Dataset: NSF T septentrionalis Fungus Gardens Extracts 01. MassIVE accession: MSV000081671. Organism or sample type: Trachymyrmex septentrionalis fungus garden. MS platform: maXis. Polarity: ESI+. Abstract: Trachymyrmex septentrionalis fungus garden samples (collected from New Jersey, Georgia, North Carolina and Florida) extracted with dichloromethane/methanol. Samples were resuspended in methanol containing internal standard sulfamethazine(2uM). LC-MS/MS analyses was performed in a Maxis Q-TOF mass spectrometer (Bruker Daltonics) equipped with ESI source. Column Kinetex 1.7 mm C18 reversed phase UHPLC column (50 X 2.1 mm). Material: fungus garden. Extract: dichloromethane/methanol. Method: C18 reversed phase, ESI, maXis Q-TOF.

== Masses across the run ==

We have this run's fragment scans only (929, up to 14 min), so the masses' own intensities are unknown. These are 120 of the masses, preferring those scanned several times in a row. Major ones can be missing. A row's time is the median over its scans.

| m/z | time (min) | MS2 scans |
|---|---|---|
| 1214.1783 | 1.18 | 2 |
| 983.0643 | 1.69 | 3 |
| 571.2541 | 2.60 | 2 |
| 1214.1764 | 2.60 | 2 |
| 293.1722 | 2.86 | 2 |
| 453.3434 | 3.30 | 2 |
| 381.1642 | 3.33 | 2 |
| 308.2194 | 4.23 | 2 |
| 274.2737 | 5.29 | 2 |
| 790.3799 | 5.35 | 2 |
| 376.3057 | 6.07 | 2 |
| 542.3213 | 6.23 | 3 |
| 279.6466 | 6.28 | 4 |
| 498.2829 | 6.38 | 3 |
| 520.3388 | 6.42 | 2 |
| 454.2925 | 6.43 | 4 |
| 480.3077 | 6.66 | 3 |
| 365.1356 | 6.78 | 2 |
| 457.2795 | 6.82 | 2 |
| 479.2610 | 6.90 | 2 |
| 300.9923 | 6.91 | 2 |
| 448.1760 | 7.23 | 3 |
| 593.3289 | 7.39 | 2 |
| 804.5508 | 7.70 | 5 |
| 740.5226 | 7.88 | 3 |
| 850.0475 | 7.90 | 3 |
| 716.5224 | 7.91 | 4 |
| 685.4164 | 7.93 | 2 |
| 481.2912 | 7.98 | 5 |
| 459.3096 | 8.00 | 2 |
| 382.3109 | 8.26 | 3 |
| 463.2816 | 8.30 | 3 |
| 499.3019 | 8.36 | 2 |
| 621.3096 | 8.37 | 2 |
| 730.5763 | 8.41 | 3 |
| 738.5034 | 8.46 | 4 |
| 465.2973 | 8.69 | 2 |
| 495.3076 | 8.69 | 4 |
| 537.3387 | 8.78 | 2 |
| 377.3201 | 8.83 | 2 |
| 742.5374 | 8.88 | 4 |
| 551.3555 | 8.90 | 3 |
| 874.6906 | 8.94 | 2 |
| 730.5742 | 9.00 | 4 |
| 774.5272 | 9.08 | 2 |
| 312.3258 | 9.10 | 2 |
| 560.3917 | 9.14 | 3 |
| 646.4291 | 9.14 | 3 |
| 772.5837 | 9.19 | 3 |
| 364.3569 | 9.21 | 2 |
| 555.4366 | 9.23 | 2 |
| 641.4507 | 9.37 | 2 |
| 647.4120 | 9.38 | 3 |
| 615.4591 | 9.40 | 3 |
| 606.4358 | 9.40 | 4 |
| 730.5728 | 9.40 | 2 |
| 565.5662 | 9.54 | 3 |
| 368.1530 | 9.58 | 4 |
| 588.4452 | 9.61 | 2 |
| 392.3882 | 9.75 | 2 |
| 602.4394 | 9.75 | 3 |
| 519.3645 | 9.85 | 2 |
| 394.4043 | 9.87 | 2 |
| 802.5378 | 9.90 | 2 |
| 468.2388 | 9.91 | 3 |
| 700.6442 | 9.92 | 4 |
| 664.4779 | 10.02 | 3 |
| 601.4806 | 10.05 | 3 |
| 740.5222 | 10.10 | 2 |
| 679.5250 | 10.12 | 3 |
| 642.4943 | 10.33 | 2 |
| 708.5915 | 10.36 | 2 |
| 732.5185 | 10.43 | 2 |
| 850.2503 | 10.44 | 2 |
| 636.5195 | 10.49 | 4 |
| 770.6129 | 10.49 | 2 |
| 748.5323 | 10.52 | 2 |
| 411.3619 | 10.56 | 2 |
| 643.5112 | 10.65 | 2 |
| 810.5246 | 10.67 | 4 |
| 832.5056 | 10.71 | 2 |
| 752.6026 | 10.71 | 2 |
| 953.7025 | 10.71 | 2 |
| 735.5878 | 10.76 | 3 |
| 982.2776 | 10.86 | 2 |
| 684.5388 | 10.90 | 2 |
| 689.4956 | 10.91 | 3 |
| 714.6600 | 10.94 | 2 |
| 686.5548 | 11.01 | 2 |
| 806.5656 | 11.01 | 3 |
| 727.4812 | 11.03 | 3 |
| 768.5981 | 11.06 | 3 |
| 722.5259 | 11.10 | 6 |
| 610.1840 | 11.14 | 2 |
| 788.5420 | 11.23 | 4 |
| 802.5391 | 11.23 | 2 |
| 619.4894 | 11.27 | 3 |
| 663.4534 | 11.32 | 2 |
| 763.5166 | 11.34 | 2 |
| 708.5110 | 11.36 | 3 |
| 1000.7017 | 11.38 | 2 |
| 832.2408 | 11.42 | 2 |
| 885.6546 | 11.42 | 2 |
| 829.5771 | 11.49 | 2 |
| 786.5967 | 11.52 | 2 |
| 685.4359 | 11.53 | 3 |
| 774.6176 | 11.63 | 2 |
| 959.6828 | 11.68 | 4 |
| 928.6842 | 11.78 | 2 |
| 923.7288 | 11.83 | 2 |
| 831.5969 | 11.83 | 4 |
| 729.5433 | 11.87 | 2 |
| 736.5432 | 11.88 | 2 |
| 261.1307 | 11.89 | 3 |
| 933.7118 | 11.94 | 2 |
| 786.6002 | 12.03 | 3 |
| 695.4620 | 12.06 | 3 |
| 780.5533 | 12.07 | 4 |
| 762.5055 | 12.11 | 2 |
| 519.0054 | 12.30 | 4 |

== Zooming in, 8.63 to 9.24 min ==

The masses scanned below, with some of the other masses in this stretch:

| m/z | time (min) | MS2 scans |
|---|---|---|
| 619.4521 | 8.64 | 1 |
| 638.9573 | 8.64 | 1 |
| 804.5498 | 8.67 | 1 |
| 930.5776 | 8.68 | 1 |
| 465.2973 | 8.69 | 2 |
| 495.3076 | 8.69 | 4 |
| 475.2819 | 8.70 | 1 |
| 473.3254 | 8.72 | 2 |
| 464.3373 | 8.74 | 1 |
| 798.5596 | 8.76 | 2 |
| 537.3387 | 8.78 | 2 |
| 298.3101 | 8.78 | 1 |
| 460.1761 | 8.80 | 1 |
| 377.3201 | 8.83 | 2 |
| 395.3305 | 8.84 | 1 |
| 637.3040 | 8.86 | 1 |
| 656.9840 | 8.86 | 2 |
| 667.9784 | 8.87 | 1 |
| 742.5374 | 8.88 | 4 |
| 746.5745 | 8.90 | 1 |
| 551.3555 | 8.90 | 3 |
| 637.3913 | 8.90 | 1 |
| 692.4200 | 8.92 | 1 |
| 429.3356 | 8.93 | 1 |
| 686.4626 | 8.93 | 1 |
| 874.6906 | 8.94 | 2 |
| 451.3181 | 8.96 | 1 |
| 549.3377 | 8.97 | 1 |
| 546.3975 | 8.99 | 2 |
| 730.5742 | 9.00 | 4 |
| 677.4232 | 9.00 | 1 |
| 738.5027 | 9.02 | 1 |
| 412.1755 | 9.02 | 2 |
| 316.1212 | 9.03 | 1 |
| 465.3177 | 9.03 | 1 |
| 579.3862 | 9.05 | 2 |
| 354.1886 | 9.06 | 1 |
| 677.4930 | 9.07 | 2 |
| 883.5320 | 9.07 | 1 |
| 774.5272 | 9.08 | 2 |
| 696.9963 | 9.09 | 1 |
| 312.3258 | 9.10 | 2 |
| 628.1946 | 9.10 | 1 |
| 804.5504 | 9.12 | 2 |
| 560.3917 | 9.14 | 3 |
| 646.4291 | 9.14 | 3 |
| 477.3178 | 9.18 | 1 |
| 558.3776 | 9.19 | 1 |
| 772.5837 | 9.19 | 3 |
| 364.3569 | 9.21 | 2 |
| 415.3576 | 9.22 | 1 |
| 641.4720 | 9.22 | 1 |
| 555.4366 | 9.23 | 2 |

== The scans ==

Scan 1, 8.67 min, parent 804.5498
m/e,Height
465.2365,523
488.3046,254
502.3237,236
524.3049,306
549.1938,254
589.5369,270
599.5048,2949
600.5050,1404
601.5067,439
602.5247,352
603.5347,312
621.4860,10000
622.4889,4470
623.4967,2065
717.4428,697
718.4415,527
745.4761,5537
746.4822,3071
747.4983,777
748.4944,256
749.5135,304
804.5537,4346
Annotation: Tentatively the lipid PC 36:4 (C44H80NO8P, [M+Na]+). (p = 0.54).
Fragment ions: 465.2365 C23H39NaO6P+ | 599.5048 C39H67O4+ | 717.4428 C39H67NaO8P+ (loss of C5H13N) | 718.4415 C38H66NNaO8P+ (loss of C6H14) | 745.4761 C41H71NaO8P+ (loss of C3H9N) | 746.4822 C41H72NaO8P+• | 804.5537 C44H80NNaO8P+ precursor

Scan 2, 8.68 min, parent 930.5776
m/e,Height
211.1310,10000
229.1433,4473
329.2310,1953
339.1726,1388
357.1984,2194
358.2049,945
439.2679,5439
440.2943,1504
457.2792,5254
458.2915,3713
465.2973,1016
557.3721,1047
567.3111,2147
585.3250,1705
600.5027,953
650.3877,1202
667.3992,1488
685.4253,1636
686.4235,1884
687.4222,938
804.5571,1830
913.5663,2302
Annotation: Best ion formula, uncertain: C48H84NO16+. This scan alone may not settle the call. (p = 0.82).
Fragment ions: 229.1433 C12H21O4+ | 329.2310 C18H33O5+ | 339.1726 C25H23O+ | 439.2679 C24H39O7+ | 440.2943 C31H38NO+ | 457.2792 C24H41O8+ | 458.2915 C27H40NO5+ | 465.2973 C30H41O4+ | 557.3721 C33H51NO6+• | 585.3250 C30H49O11+ | 650.3877 C35H56NO10+ | 686.4235 C36H62O12+• | 804.5571 C43H80O13+•

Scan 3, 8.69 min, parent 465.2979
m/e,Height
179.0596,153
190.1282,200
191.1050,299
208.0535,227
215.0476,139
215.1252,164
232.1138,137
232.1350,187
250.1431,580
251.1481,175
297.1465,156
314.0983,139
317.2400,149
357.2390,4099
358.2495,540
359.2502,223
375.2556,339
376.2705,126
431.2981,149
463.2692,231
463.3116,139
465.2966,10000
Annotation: Best ion formula, uncertain: C28H42NaO4+. Another ion of the same compound would help confirm this. (p = 0.73).
Fragment ions: 191.1050 C10H16NaO2+ | 215.1252 C9H20NaO4+ | 357.2390 C21H34NaO3+ | 358.2495 C23H34O3+• | 465.2966 C28H42NaO4+ precursor

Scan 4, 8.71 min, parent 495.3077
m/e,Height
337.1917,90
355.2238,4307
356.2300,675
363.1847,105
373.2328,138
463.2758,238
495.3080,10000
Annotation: Best ion formula, uncertain: C29H44NaO5+. Another ion of the same compound would help confirm this. (p = 0.60).
Fragment ions: 355.2238 C21H32NaO3+ | 495.3080 C29H44NaO5+ precursor

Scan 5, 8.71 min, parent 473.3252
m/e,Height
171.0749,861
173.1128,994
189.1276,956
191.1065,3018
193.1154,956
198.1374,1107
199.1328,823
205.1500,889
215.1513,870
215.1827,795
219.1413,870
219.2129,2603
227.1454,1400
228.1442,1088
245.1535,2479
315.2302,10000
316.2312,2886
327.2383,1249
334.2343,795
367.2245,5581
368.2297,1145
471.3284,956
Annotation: Best ion formula, uncertain: C29H45O5+.

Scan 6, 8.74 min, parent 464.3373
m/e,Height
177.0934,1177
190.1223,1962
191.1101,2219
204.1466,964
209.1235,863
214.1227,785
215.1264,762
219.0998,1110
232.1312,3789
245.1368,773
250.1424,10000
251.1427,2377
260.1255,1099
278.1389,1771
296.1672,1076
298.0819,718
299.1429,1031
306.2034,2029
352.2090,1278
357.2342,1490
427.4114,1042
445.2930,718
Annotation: The ion is C27H46NO5+. (p = 0.92).
Fragment ions: 190.1223 C12H16NO+ | 214.1227 C14H16NO+ | 250.1424 C14H20NO3+ | 251.1427 C18H19O+ | 278.1389 C15H20NO4+

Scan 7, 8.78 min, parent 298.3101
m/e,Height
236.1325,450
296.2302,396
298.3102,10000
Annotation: The ion is C19H40NO+. This scan alone may not settle the call.

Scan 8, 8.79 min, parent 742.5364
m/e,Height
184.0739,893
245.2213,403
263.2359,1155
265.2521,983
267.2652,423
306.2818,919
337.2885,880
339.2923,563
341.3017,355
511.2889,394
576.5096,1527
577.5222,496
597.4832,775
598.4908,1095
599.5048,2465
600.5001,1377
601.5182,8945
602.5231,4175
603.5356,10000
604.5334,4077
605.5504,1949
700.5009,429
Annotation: The ion is C41H77NO8P+. (p = 0.99). Class: Glycerophospholipids.
Fragment ions: 184.0739 C5H15NO4P+ | 263.2359 C18H31O+ | 265.2521 C18H33O+ | 337.2885 C25H37+ | 576.5096 C33H71NO4P+ | 597.4832 C32H70O7P+ | 599.5048 C39H67O4+ | 600.5001 C38H66NO4+ | 601.5182 C39H69O4+ | 603.5356 C39H71O4+ | 605.5504 C39H73O4+

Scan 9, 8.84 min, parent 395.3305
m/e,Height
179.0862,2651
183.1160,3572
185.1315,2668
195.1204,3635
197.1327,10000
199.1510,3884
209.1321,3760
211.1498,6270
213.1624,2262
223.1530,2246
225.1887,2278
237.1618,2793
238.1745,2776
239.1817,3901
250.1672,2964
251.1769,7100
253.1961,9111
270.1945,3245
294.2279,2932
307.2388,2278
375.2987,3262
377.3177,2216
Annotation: The ion is C28H43O+. This scan alone may not settle the call.

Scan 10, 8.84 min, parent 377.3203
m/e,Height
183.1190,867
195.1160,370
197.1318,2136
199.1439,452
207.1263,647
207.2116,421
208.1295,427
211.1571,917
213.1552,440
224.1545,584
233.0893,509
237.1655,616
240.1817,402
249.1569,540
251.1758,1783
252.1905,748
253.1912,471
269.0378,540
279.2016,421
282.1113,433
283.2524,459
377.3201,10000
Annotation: Best ion formula, uncertain: C28H41+.

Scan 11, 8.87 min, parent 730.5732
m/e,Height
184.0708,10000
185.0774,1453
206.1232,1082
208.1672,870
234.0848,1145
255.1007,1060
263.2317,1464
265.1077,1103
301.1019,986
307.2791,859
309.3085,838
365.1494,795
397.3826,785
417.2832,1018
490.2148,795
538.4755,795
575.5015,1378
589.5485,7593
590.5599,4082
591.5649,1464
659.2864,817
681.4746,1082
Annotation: The ion is C41H81NO7P+.

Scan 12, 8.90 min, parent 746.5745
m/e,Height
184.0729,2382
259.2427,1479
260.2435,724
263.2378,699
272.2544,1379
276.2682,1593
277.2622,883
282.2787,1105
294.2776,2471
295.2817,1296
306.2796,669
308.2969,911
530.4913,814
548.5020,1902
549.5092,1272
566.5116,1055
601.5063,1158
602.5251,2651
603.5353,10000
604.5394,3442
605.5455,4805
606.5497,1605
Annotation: Tentatively the lipid HexCer 35:1;O4 (C41H79NO10, [M+H]+). This scan alone may not settle the call. (p = 0.67).
Fragment ions: 259.2427 C19H31+ | 263.2378 C18H31O+ | 276.2682 C19H34N+ | 282.2787 C18H36NO+ | 294.2776 C19H36NO+ | 306.2796 C20H36NO+ | 548.5020 C35H66NO3+ | 566.5116 C35H68NO4+ | 601.5063 C38H67NO4+• | 602.5251 C39H70O4+• | 603.5353 C39H71O4+

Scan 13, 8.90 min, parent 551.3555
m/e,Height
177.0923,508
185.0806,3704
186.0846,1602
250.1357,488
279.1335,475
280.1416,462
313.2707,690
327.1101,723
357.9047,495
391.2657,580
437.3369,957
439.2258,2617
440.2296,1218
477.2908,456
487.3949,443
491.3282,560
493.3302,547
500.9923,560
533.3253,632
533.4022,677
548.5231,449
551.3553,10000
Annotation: Best ion formula, uncertain: C29H52NaO8+. This scan alone may not settle the call.

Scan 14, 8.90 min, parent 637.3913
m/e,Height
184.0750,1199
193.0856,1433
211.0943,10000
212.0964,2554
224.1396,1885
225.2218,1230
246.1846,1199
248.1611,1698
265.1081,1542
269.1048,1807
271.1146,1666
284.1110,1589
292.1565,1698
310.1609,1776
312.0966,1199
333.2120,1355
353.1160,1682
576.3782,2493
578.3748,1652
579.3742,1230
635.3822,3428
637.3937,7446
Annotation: Best ion formula, uncertain: C35H57O10+. This scan alone may not settle the call. Some main peaks are unassigned, so the spectrum may be mixed.

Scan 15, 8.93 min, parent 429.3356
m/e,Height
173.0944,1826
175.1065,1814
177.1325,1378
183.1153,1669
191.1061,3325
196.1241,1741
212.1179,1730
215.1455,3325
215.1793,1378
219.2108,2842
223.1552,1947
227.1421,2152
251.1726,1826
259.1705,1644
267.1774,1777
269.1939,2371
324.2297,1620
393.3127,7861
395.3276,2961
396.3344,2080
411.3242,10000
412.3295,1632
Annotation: The ion is C28H45O3+. Some main peaks are unassigned, so the spectrum may be mixed.

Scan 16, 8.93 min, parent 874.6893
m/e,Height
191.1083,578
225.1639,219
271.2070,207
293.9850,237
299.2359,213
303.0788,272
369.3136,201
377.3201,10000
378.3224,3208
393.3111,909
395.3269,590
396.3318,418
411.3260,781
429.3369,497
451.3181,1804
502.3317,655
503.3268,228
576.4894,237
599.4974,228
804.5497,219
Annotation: Best ion formula, uncertain: C56H92NO6+. (p = 0.53).
Fragment ions: 377.3201 C28H41+ | 411.3260 C28H43O2+ | 429.3369 C28H45O3+ | 451.3181 C30H43O3+ | 502.3317 C33H44NO3+

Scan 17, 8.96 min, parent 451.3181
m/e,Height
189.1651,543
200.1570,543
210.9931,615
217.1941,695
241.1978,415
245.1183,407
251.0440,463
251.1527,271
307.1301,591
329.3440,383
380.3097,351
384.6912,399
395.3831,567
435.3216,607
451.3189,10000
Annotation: The ion is C28H44NaO3+. Another ion of the same compound would help confirm this.

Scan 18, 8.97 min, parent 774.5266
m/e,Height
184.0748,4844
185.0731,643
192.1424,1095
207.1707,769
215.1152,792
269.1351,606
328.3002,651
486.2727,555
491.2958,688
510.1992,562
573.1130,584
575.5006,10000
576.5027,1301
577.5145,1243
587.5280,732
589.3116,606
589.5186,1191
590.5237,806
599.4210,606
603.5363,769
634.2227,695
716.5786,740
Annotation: Probably PS 35:2, C41H76NO10P, as [M+H]+. (p = 0.90).
Fragment ions: 184.0748 C12H10NO+ | 328.3002 C23H38N+ | 491.2958 C21H48O10P+ | 575.5006 C37H67O4+ | 589.3116 C29H50O10P+ | 589.5186 C38H69O4+ | 603.5363 C39H71O4+

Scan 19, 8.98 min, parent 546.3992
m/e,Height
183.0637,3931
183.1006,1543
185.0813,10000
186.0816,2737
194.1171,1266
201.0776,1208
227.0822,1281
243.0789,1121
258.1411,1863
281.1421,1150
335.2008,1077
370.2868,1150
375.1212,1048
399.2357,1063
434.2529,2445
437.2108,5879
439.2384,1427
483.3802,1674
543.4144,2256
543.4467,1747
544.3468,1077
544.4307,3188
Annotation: Best ion formula, uncertain: C29H56NO8+. Another ion of the same compound would help confirm this.

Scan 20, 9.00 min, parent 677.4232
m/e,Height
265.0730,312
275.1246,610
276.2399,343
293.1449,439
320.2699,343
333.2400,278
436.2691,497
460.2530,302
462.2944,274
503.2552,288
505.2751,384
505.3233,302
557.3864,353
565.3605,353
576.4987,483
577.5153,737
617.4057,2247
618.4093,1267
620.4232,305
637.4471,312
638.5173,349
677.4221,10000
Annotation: Best ion formula, uncertain: C36H62NaO10+. This scan alone may not settle the call.

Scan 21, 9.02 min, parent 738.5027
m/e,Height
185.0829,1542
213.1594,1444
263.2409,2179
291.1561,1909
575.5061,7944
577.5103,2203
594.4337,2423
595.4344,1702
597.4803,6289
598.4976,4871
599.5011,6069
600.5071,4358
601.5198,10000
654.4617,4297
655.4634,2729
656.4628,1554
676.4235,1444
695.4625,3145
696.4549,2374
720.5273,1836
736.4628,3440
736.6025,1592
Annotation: Best ion formula, uncertain: C41H73NO8P+. (p = 0.86). Class: Glycerophospholipids. This scan alone may not settle the call.
Fragment ions: 185.0829 C12H11NO+• | 575.5061 C40H65NO+• | 598.4976 C35H69NO4P+ | 599.5011 C39H67O4+ | 601.5198 C39H69O4+ | 656.4628 C36H67NO7P+ (loss of C5H6O) | 695.4625 C39H68O8P+ (loss of C2H5N)

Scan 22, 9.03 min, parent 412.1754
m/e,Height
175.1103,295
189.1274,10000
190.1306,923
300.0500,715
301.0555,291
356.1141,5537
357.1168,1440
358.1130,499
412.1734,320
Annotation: Reads as metal adduct ion. (p = 0.54)

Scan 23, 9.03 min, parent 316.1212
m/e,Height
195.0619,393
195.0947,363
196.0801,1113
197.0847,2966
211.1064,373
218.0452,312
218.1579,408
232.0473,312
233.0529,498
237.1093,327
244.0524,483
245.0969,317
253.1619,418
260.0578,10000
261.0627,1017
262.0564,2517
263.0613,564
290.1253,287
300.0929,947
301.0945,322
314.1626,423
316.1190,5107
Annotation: [M+H]+ of C17H18ClN3O, probably Bumetrizole, Cc1cc(-n2nc3ccc(Cl)cc3n2)c(O)c(C(C)(C)C)c1. (p = 0.88). Class: Azoles. This scan alone may not settle the call.
Fragment ions: 197.0847 C10H14ClN2+ | 244.0524 C14H11ClNO+ (loss of C3H8N2) | 260.0578 C13H11ClN3O+ from *c1cc(C)cc(-n2nc3ccc(Cl)cc3n2)c1O | 316.1190 C17H19ClN3O+ precursor
Ranked candidates for C17H18ClN3O [M+H]+: 0.88 Bumetrizole, Cc1cc(-n2nc3ccc(Cl)cc3n2)c(O)c(C(C)(C)C)c1 | 0.12 none of these

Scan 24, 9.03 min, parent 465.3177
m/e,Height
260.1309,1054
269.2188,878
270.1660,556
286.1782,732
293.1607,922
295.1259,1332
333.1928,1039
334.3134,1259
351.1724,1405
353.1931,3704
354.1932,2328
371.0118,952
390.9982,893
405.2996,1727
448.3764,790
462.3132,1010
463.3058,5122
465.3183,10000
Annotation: Best ion formula, uncertain: C25H46NaO6+. This scan alone may not settle the call.

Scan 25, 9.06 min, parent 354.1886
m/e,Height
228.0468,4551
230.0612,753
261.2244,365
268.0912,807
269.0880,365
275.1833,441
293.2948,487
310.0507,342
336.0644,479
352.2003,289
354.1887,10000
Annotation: Ranked ion formulas (unconfirmed): C22H28NOS+ 0.61. The first would be C22H27NOS as [M+H]+. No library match.

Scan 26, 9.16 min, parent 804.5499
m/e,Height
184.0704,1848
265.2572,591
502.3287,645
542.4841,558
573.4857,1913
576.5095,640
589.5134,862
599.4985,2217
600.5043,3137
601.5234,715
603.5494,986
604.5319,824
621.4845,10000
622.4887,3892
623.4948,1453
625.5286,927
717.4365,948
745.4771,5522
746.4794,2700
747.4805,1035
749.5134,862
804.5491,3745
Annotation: Tentatively the lipid PC 36:4 (C44H80NO8P, [M+Na]+). (p = 0.52).
Fragment ions: 589.5134 C36H70NaO4+ | 599.4985 C37H68NaO4+ | 745.4771 C41H71NaO8P+ (loss of C3H9N) | 749.5134 C43H74O8P+ | 804.5491 C44H80NNaO8P+ precursor

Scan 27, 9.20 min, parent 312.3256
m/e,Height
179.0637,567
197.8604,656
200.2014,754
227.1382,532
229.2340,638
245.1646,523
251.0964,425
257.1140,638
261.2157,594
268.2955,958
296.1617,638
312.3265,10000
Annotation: Best ion formula, uncertain: C20H42NO+. This scan alone may not settle the call.

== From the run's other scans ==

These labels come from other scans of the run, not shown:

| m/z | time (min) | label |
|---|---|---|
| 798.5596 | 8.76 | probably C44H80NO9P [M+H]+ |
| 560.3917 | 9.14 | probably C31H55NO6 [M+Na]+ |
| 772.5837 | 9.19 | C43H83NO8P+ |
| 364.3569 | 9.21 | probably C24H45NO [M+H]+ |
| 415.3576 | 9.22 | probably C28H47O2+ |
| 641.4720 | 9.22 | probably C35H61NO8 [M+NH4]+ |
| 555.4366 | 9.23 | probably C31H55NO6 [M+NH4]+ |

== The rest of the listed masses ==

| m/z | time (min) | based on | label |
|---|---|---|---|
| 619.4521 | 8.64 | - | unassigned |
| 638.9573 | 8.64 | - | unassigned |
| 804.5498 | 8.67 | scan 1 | tentatively PC 36:4, C44H80NO8P [M+Na]+ |
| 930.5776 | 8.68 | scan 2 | tentatively C48H84NO16+ |
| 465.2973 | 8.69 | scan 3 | tentatively C28H42NaO4+ |
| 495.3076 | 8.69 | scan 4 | tentatively C29H44NaO5+ |
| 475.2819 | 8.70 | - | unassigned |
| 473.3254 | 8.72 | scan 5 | tentatively C29H45O5+ |
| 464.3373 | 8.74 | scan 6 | C27H46NO5+ |
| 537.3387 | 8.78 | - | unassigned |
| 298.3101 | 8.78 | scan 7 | probably C19H40NO+ |
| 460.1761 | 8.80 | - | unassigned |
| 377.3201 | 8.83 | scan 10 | tentatively C28H41+ |
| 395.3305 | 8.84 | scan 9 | probably C28H43O+ |
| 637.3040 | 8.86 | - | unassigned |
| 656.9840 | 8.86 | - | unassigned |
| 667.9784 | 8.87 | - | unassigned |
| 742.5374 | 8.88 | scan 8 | C41H77NO8P+ |
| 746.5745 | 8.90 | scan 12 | tentatively HexCer 35:1;O4, C41H79NO10 [M+H]+ |
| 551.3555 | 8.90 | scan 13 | tentatively C29H52NaO8+ |
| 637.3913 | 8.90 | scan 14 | tentatively C35H57O10+ (the spectrum may be mixed) |
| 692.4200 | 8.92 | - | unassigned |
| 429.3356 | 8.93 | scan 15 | probably C28H45O3+ (the spectrum may be mixed) |
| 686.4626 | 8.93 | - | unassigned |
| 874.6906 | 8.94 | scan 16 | tentatively C56H92NO6+ |
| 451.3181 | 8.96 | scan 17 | probably C28H44NaO3+ |
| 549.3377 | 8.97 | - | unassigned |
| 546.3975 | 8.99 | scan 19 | tentatively C29H56NO8+ |
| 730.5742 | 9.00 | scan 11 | probably C41H81NO7P+ |
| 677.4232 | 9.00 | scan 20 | tentatively C36H62NaO10+ |
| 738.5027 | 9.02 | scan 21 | tentatively C41H73NO8P+ |
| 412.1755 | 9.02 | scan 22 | probably a metal adduct ion |
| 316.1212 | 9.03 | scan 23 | likely Bumetrizole, C17H18ClN3O [M+H]+, usually a lab contaminant |
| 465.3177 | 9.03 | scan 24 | tentatively C25H46NaO6+ |
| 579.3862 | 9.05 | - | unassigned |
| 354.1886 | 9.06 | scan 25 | unassigned |
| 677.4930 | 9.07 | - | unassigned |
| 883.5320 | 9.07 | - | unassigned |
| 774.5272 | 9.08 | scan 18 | likely PS 35:2, C41H76NO10P [M+H]+ |
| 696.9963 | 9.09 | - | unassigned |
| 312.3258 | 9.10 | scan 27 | tentatively C20H42NO+ |
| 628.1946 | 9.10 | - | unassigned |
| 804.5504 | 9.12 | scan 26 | tentatively PC 36:4, C44H80NO8P [M+Na]+ |
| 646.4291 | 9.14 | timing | probably [M+Na]+ of the molecule that gives 641.4720 (C35H61NO8) |
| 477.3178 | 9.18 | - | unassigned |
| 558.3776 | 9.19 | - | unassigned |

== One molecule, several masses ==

- At 9.22 min, 2 masses probably come from one molecule, C35H61NO8: 641.4720 [M+NH4]+ and 646.4291 [M+Na]+.